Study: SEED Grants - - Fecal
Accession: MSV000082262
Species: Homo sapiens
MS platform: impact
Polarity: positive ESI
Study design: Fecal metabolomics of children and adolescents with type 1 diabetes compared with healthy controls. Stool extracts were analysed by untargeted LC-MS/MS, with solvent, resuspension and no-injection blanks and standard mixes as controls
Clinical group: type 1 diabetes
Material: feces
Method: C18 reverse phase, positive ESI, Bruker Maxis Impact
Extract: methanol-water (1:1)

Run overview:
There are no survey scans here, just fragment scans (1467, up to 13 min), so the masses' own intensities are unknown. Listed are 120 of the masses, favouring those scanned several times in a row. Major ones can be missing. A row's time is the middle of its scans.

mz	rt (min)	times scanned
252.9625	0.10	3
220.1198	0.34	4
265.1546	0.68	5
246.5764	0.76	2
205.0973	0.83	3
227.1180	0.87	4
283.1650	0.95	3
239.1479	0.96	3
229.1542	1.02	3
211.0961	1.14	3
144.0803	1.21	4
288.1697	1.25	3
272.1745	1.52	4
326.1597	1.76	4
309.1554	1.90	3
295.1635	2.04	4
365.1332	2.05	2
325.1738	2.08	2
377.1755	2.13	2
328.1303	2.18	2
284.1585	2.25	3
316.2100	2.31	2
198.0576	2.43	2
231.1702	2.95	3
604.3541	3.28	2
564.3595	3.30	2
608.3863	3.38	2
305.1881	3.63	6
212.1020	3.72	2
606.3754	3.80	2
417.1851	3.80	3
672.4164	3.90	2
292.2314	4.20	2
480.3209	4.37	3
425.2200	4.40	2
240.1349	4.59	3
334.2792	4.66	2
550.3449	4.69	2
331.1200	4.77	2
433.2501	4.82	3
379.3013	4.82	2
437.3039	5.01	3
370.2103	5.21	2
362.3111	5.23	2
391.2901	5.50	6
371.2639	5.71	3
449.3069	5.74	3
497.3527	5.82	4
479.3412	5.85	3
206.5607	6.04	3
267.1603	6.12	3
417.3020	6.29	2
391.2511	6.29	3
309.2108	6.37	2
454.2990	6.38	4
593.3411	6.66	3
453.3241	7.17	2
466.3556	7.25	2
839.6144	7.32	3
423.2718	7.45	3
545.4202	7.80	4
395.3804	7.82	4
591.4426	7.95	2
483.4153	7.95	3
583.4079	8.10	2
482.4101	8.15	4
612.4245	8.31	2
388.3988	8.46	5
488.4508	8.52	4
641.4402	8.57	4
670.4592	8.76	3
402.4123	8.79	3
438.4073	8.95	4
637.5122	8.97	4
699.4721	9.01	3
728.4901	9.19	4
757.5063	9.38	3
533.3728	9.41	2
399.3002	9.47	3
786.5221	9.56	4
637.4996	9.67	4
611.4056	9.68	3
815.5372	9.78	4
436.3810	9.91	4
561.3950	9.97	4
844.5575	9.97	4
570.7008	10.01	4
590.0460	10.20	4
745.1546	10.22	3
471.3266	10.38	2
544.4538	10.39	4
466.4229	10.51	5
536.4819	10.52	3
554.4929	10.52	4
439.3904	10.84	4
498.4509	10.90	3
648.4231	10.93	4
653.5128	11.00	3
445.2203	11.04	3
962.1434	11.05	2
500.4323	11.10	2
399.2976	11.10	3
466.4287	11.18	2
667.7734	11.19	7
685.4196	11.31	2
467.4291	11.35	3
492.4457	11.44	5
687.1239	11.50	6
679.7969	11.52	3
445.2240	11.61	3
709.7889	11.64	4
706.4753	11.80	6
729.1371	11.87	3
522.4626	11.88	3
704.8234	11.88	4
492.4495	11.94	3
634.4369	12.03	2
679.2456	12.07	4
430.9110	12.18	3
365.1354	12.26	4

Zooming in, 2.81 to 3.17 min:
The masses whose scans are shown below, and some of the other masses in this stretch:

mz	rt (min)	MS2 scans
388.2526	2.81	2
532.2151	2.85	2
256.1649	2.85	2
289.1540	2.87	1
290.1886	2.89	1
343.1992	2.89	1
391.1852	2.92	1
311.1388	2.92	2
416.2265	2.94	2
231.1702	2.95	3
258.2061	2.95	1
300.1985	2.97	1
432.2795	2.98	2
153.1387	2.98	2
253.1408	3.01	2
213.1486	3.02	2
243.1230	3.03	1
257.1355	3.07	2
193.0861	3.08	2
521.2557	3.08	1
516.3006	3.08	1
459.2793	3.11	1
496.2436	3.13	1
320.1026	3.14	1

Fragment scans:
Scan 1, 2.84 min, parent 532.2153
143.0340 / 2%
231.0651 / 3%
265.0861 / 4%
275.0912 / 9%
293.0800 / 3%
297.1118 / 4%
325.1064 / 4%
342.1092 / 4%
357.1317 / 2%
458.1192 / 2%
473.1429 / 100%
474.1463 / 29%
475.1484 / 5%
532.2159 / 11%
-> Precursor loses C3H9N to 473.1429. Tentative formulas, best first: C27H34NO10+ 0.08. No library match.

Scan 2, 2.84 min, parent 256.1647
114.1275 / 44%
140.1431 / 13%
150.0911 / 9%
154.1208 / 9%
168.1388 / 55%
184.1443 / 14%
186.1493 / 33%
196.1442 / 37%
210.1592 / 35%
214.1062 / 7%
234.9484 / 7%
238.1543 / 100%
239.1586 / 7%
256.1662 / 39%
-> Likely formula C12H21N3O3 ([M+H]+, ion C12H22N3O3+). Likely class: Carboxylic acids and derivatives.
Annotated peaks:
- 256.1662: C12H22N3O3+ precursor
- 238.1543: C12H20N3O2+ (loss of H2O)
- 210.1592: C11H20N3O+ (loss of CH2O2)
- 196.1442: C10H18N3O+ (loss of C2H4O2)
- 186.1493: C10H20NO2+ (loss of C2H2N2O)
- 184.1443: C9H18N3O+ (loss of C3H4O2)
- 168.1388: C10H18NO+ (loss of C2H4N2O2)
- 154.1208: C9H16NO+ (loss of C3H6N2O2)
- 150.0911: C9H12NO+ (loss of C3H10N2O2)
- 140.1431: C9H18N+ (loss of C3H4N2O3)
- 114.1275: C7H16N+ (loss of C5H6N2O3)

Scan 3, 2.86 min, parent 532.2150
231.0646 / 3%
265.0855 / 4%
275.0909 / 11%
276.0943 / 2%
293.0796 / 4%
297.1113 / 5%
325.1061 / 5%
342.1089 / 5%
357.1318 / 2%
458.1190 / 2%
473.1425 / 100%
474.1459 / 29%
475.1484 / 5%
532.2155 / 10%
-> Precursor loses C3H9N to 473.1425. Tentative formulas, best first: C34H30NO5+ 0.10. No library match.

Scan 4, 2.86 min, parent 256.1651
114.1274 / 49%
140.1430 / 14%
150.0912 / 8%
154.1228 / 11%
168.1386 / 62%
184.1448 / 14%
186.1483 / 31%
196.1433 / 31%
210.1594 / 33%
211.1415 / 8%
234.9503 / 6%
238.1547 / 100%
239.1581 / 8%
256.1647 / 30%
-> Likely formula C12H21N3O3 ([M+H]+, ion C12H22N3O3+). Likely class: Carboxylic acids and derivatives.
Annotated peaks:
- 256.1647: C12H22N3O3+ precursor
- 238.1547: C12H20N3O2+ (loss of H2O)
- 210.1594: C11H20N3O+ (loss of CH2O2)
- 196.1433: C10H18N3O+ (loss of C2H4O2)
- 186.1483: C10H20NO2+ (loss of C2H2N2O)
- 184.1448: C9H18N3O+ (loss of C3H4O2)
- 168.1386: C10H18NO+ (loss of C2H4N2O2)
- 154.1228: C9H16NO+ (loss of C3H6N2O2)
- 150.0912: C9H12NO+ (loss of C3H10N2O2)
- 140.1430: C9H18N+ (loss of C3H4N2O3)
- 114.1274: C7H16N+ (loss of C5H6N2O3)

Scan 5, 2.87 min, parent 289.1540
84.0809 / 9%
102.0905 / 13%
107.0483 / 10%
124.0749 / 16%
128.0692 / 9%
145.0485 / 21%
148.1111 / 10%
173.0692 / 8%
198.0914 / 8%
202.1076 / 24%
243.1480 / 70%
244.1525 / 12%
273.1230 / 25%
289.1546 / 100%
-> Likely formula C16H20N2O3 ([M+H]+, ion C16H21N2O3+).
Annotated peaks:
- 289.1546: C16H21N2O3+ precursor
- 273.1230: C15H17N2O3+ (loss of CH4)
- 243.1480: C15H19N2O+ (loss of CH2O2)
- 198.0914: C13H12NO+ (loss of C3H9NO2)
- 173.0692: C10H9N2O+ (loss of C6H12O2)
- 148.1111: C10H14N+ (loss of C6H7NO3)
- 128.0692: C6H10NO2+ (loss of C10H11NO)
- 124.0749: C7H10NO+ (loss of C9H11NO2)
- 107.0483: C7H7O+ (loss of C9H14N2O2)
- 102.0905: C5H12NO+ (loss of C11H9NO2)
- 84.0809: C5H10N+

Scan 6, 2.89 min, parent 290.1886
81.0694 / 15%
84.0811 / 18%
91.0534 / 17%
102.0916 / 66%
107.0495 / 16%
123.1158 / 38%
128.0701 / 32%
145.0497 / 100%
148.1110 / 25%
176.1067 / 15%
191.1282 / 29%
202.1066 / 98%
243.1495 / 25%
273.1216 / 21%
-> By mass alone: 84.0811 C5H10N+. No formula scored well. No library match.

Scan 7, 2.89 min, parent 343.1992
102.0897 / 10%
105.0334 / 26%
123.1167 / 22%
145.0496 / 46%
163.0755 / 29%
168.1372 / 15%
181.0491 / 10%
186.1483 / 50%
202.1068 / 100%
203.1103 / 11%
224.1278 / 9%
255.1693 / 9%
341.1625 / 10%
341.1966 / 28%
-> No formula scored well. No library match.

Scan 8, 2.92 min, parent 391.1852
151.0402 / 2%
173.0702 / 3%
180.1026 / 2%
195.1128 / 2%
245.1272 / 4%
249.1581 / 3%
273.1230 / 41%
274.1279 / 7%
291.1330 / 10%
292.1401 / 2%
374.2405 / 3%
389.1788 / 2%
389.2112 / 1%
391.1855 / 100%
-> Tentative formulas, best first: C20H27N2O6+ 0.37. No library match.

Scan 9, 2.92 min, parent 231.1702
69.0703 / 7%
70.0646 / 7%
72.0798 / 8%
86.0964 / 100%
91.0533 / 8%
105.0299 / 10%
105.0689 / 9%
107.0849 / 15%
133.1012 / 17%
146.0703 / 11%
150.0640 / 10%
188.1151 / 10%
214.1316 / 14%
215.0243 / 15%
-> Likely formula C11H22N2O3 ([M+H]+, ion C11H23N2O3+). Likely class: Carboxylic acids and derivatives.
Annotated peaks:
- 133.1012: C10H13+
- 107.0849: C8H11+
- 105.0689: C8H9+
- 105.0299: C2H5N2O3+ (loss of C9H18)
- 91.0533: C7H7+
- 86.0964: C5H12N+ (loss of C6H11NO3)
- 72.0798: C4H10N+ (loss of C7H13NO3)
- 70.0646: C4H8N+ (loss of C7H15NO3)
- 69.0703: C5H9+ (loss of C6H14N2O3)

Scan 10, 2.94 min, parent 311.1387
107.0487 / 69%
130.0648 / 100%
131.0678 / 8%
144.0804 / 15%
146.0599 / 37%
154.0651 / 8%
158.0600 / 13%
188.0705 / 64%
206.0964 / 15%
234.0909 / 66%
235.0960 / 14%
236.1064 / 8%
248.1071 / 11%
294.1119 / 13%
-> [M+H]+ of C18H18N2O3; a weak lead is O=C(O)C(Cc1c[nH]c2ccccc12)NCc1ccc(O)cc1 or something close to it.
Annotated peaks:
- 294.1119: C18H16NO3+ (loss of NH3)
- 248.1071: C17H14NO+ (loss of CH5NO2)
- 236.1064: C16H14NO+ (loss of C2H5NO2)
- 234.0909: C16H12NO+ (loss of C2H7NO2)
- 206.0964: C15H12N+ (loss of C3H7NO3)
- 188.0705: C11H10NO2+ (loss of C7H9NO)
- 158.0600: C10H8NO+ (loss of C8H11NO2)
- 154.0651: C11H8N+ (loss of C7H11NO3)
- 146.0599: C9H8NO+ (loss of C9H11NO2)
- 144.0804: C10H10N+ (loss of C8H9NO3)
- 130.0648: C9H8N+ (loss of C9H11NO3)
- 107.0487: C7H7O+
Chance of each structure for C18H18N2O3 [M+H]+:
- O=C(O)C(Cc1c[nH]c2ccccc12)NCc1ccc(O)cc1: 0.28
- O=C(O)C(Cc1c[nH]c2ccccc12)NCc1ccccc1O: 0.04
- other: 0.68

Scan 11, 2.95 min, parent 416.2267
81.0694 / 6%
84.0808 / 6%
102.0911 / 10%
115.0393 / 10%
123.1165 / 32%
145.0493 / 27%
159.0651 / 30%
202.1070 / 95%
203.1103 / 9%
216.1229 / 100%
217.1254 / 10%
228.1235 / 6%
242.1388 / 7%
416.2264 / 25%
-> Likely formula C20H33NO8 ([M+H]+, ion C20H34NO8+).
Annotated peaks:
- 416.2264: C20H34NO8+ precursor
- 242.1388: C12H20NO4+ (loss of C8H14O4)
- 228.1235: C11H18NO4+ (loss of C9H16O4)
- 216.1229: C10H18NO4+
- 202.1070: C9H16NO4+
- 159.0651: C7H11O4+
- 145.0493: C6H9O4+
- 123.1165: C9H15+
- 115.0393: C5H7O3+
- 102.0911: C5H12NO+
- 84.0808: C5H10N+
- 81.0694: C6H9+
Chance of each structure for C20H33NO8 [M+H]+:
- COC(=O)CCC(=O)OCCN1C(C)(C)CC(OC(=O)CCC(=O)O)CC1(C)C (in silico): 0.17
- other: 0.83

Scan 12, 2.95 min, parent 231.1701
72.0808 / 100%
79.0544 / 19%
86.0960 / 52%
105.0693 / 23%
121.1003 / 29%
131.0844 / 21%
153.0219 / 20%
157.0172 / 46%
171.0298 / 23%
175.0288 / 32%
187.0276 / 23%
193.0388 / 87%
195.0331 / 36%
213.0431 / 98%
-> Tentative composition C11H23N2O3+. A better scan would help confirm this. Much of the strong signal is not assigned to this ion.

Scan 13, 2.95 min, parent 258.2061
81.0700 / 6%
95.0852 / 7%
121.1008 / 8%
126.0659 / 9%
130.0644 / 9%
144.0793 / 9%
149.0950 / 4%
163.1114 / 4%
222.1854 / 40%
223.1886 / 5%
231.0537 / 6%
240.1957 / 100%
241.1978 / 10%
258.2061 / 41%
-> Likely formula C14H27NO3 ([M+H]+, ion C14H28NO3+).
Annotated peaks:
- 258.2061: C14H28NO3+ precursor
- 240.1957: C14H26NO2+ (loss of H2O)
- 222.1854: C14H24NO+ (loss of 2 H2O)
- 121.1008: C9H13+
- 95.0852: C7H11+ (loss of C7H17NO3)
- 81.0700: C6H9+ (loss of C8H19NO3)
Chance of each structure for C14H27NO3 [M+H]+:
- CC1NC(CCCCCCCC(=O)O)CCC1O: 0.20
- other: 0.80

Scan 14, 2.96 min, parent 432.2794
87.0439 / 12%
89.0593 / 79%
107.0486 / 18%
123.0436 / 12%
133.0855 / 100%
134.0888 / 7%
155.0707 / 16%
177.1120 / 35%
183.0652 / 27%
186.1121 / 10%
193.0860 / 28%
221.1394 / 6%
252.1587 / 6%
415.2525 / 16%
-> [M+NH4]+ of C18H38O10, probably Nonaethylene glycol, OCCOCCOCCOCCOCCOCCOCCOCCOCCO. Likely class: Organooxygen compounds.
Annotated peaks:
- 415.2525: C18H39O10+ (loss of NH3)
- 221.1394: C10H21O5+
- 193.0860: C11H13O3+
- 186.1121: C9H16NO3+
- 183.0652: C9H11O4+
- 177.1120: C8H17O4+
- 155.0707: C8H11O3+
- 133.0855: C6H13O3+
- 123.0436: C7H7O2+
- 107.0486: C7H7O+
- 89.0593: C4H9O2+
- 87.0439: C4H7O2+
Chance of each structure for C18H38O10 [M+NH4]+:
- Nonaethylene glycol, OCCOCCOCCOCCOCCOCCOCCOCCOCCO: 0.83
- other: 0.17

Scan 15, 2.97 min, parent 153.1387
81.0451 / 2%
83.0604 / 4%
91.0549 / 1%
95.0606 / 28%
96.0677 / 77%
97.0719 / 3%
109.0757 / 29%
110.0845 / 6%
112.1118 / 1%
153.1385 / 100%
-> Ion formula C9H17N2+; adduct and structure open. Likely class: Azoles.
Annotated peaks:
- 153.1385: C9H17N2+ precursor
- 109.0757: C6H9N2+ (loss of C3H8)
- 95.0606: C5H7N2+ (loss of C4H10)
- 83.0604: C4H7N2+ (loss of C5H10)

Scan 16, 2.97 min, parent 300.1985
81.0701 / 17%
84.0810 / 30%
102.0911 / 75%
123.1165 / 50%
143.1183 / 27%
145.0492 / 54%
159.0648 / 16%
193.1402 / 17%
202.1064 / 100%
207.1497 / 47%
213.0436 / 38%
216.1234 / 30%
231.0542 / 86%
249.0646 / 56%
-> By mass alone: 84.0810 C5H10N+, 81.0701 C6H9+. No formula scored well. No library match.

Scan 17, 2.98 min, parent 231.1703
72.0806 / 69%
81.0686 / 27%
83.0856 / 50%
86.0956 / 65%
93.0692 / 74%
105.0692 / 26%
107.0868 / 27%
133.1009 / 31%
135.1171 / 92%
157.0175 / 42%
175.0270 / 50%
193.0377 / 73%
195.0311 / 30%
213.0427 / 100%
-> Tentative composition C11H23N2O3+. A better scan would help confirm this.

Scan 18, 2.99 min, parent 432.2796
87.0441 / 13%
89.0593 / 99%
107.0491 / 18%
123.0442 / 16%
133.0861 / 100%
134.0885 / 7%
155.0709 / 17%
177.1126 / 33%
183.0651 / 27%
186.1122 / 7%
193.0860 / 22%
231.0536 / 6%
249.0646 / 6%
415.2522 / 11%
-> [M+NH4]+ of C18H38O10, probably Nonaethylene glycol, OCCOCCOCCOCCOCCOCCOCCOCCOCCO. Likely class: Organooxygen compounds.
Annotated peaks:
- 415.2522: C18H39O10+ (loss of NH3)
- 193.0860: C11H13O3+
- 186.1122: C9H16NO3+
- 183.0651: C9H11O4+
- 177.1126: C8H17O4+
- 155.0709: C8H11O3+
- 133.0861: C6H13O3+
- 123.0442: C7H7O2+
- 107.0491: C7H7O+
- 89.0593: C4H9O2+
- 87.0441: C4H7O2+
Chance of each structure for C18H38O10 [M+NH4]+:
- Nonaethylene glycol, OCCOCCOCCOCCOCCOCCOCCOCCOCCO: 0.72
- other: 0.28

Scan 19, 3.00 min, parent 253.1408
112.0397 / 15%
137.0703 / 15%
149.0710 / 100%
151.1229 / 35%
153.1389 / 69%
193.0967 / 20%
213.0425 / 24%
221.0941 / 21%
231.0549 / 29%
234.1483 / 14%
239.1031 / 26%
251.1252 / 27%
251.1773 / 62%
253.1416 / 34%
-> No formula scored well. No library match.

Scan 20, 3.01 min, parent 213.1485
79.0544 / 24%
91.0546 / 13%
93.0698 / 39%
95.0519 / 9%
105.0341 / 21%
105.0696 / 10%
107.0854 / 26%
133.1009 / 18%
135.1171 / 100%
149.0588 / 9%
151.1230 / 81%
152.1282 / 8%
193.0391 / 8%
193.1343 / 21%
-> Tentative composition C12H21O3+.
Annotated peaks:
- 135.1171: C10H15+ (loss of C2H6O3)
- 133.1009: C10H13+
- 107.0854: C8H11+ (loss of C4H10O3)
- 105.0696: C8H9+
- 105.0341: C7H5O+
- 93.0698: C7H9+ (loss of C5H12O3)
- 91.0546: C7H7+
- 79.0544: C6H7+ (loss of C6H14O3)

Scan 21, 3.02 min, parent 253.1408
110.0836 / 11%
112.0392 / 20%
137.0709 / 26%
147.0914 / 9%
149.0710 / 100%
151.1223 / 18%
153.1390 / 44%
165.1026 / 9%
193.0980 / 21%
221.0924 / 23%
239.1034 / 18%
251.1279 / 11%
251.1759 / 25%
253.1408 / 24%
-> No formula scored well. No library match.

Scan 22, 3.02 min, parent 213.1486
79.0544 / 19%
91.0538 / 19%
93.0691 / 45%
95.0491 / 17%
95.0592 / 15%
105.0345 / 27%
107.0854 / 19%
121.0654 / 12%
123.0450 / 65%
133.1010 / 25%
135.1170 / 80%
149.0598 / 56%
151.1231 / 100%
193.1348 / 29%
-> Tentative composition C12H21O3+. Much of the strong signal is not assigned to this ion.

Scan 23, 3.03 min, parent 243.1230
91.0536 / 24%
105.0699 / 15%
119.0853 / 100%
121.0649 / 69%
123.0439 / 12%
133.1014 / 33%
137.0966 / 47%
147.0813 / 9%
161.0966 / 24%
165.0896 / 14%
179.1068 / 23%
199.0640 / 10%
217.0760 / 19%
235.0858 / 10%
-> Likely formula C12H18O5 ([M+H]+, ion C12H19O5+).
Annotated peaks:
- 179.1068: C11H15O2+ (loss of CH2O2 + H2O)
- 165.0896: C10H13O2+ (loss of C2H6O3)
- 161.0966: C11H13O+
- 147.0813: C10H11O+
- 137.0966: C9H13O+ (loss of C3H6O4)
- 133.1014: C10H13+ (loss of C2H6O5)
- 123.0439: C7H7O2+ (loss of C5H12O3)
- 121.0649: C8H9O+ (loss of C4H10O4)
- 119.0853: C9H11+ (loss of C3H8O5)
- 105.0699: C8H9+ (loss of C4H10O5)
- 91.0536: C7H7+ (loss of C5H12O5)

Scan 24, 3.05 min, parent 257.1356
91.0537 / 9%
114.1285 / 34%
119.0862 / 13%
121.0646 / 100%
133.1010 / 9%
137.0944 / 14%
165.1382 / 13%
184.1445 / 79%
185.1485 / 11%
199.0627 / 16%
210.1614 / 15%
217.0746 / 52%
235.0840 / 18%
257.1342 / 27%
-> By mass alone: 114.1285 C7H16N+. No formula scored well. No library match.

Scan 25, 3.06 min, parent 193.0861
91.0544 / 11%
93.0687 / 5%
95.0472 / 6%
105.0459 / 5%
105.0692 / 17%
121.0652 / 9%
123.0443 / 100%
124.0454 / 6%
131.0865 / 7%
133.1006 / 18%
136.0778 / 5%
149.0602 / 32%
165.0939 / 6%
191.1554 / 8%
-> Ion formula C11H13O3+; adduct and structure open.
Annotated peaks:
- 149.0602: C9H9O2+ (loss of C2H4O)
- 131.0865: C10H11+ (loss of CH2O3)
- 123.0443: C7H7O2+ (loss of C4H6O)
- 121.0652: C8H9O+ (loss of C3H4O2)
- 105.0692: C8H9+ (loss of C3H4O3)
- 93.0687: C7H9+ (loss of C4H4O3)
- 91.0544: C7H7+ (loss of C4H6O3)

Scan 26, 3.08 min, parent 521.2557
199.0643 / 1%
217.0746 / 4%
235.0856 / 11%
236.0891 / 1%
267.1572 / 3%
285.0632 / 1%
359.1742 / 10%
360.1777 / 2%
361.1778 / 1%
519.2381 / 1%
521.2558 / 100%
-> Ion formula C22H42NaO12+; adduct and structure open. This ion alone may not settle the call.

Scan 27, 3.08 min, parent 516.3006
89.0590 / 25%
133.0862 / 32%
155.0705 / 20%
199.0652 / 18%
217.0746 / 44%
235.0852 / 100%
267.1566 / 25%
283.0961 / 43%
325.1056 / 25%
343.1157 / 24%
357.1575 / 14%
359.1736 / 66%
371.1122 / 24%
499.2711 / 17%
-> Ion formula C22H46NO12+; adduct and structure open.
Annotated peaks:
- 499.2711: C22H43O12+ (loss of NH3)
- 283.0961: C17H15O4+
- 267.1566: C15H23O4+
- 155.0705: C8H11O3+
- 133.0862: C6H13O3+
- 89.0590: C4H9O2+

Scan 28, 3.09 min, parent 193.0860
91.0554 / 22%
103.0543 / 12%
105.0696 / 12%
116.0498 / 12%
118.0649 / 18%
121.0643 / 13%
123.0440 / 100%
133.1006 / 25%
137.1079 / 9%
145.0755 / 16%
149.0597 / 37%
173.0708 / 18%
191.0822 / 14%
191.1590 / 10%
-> Ion formula C11H13O3+; adduct and structure open.
Annotated peaks:
- 149.0597: C9H9O2+ (loss of C2H4O)
- 123.0440: C7H7O2+ (loss of C4H6O)
- 121.0643: C8H9O+ (loss of C3H4O2)
- 105.0696: C8H9+ (loss of C3H4O3)
- 103.0543: C8H7+ (loss of C3H6O3)
- 91.0554: C7H7+ (loss of C4H6O3)

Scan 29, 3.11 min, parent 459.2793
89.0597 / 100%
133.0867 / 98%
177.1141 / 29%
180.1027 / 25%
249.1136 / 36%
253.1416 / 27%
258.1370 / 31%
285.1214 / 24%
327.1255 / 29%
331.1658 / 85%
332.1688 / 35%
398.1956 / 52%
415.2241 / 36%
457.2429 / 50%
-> By mass alone: 89.0597 C4H9O2+. No formula scored well. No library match.

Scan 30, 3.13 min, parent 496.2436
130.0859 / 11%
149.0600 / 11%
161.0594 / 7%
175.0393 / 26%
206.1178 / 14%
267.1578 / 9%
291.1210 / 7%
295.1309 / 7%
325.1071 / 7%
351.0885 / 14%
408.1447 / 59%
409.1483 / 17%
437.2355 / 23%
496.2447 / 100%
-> Tentative composition C27H34N3O6+. The call may need more than this one scan.
Annotated peaks:
- 496.2447: C27H34N3O6+ precursor
- 408.1447: C23H22NO6+ (loss of C4H12N2)
- 351.0885: C20H15O6+ (loss of C7H19N3)
- 325.1071: C19H17O5+ (loss of C8H17N3O)
- 291.1210: C16H19O5+
- 206.1178: C12H16NO2+
- 175.0393: C10H7O3+
- 161.0594: C10H9O2+
- 149.0600: C9H9O2+
- 130.0859: C6H12NO2+

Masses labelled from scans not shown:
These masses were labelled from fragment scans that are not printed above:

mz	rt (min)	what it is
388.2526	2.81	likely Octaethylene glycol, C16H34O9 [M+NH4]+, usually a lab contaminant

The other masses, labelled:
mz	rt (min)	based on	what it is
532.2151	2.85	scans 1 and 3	unlabelled
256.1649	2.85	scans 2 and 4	probably C12H21N3O3 [M+H]+
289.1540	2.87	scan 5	probably C16H20N2O3 [M+H]+
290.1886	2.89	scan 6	unlabelled
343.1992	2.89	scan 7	unlabelled
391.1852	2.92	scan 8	unlabelled
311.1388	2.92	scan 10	tentatively O=C(O)C(Cc1c[nH]c2ccccc12)NCc1ccc(O)cc1 or an isomer, C18H18N2O3 [M+H]+
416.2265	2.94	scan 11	probably C20H33NO8 [M+H]+
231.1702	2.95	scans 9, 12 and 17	probably C11H22N2O3 [M+H]+
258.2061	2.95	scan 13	probably C14H27NO3 [M+H]+
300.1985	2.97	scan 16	unlabelled
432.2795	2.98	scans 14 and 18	likely Nonaethylene glycol, C18H38O10 [M+NH4]+, usually a lab contaminant
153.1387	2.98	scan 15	C9H17N2+
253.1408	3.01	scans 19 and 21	unlabelled
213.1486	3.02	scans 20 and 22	tentatively C12H21O3+
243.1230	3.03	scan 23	probably C12H18O5 [M+H]+
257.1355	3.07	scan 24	unlabelled
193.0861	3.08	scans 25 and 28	C11H13O3+
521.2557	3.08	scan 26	probably C22H42NaO12+
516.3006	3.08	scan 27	C22H46NO12+, in a PEG-type series, so probably a contaminant
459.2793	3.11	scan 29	unlabelled
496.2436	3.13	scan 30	tentatively C27H34N3O6+
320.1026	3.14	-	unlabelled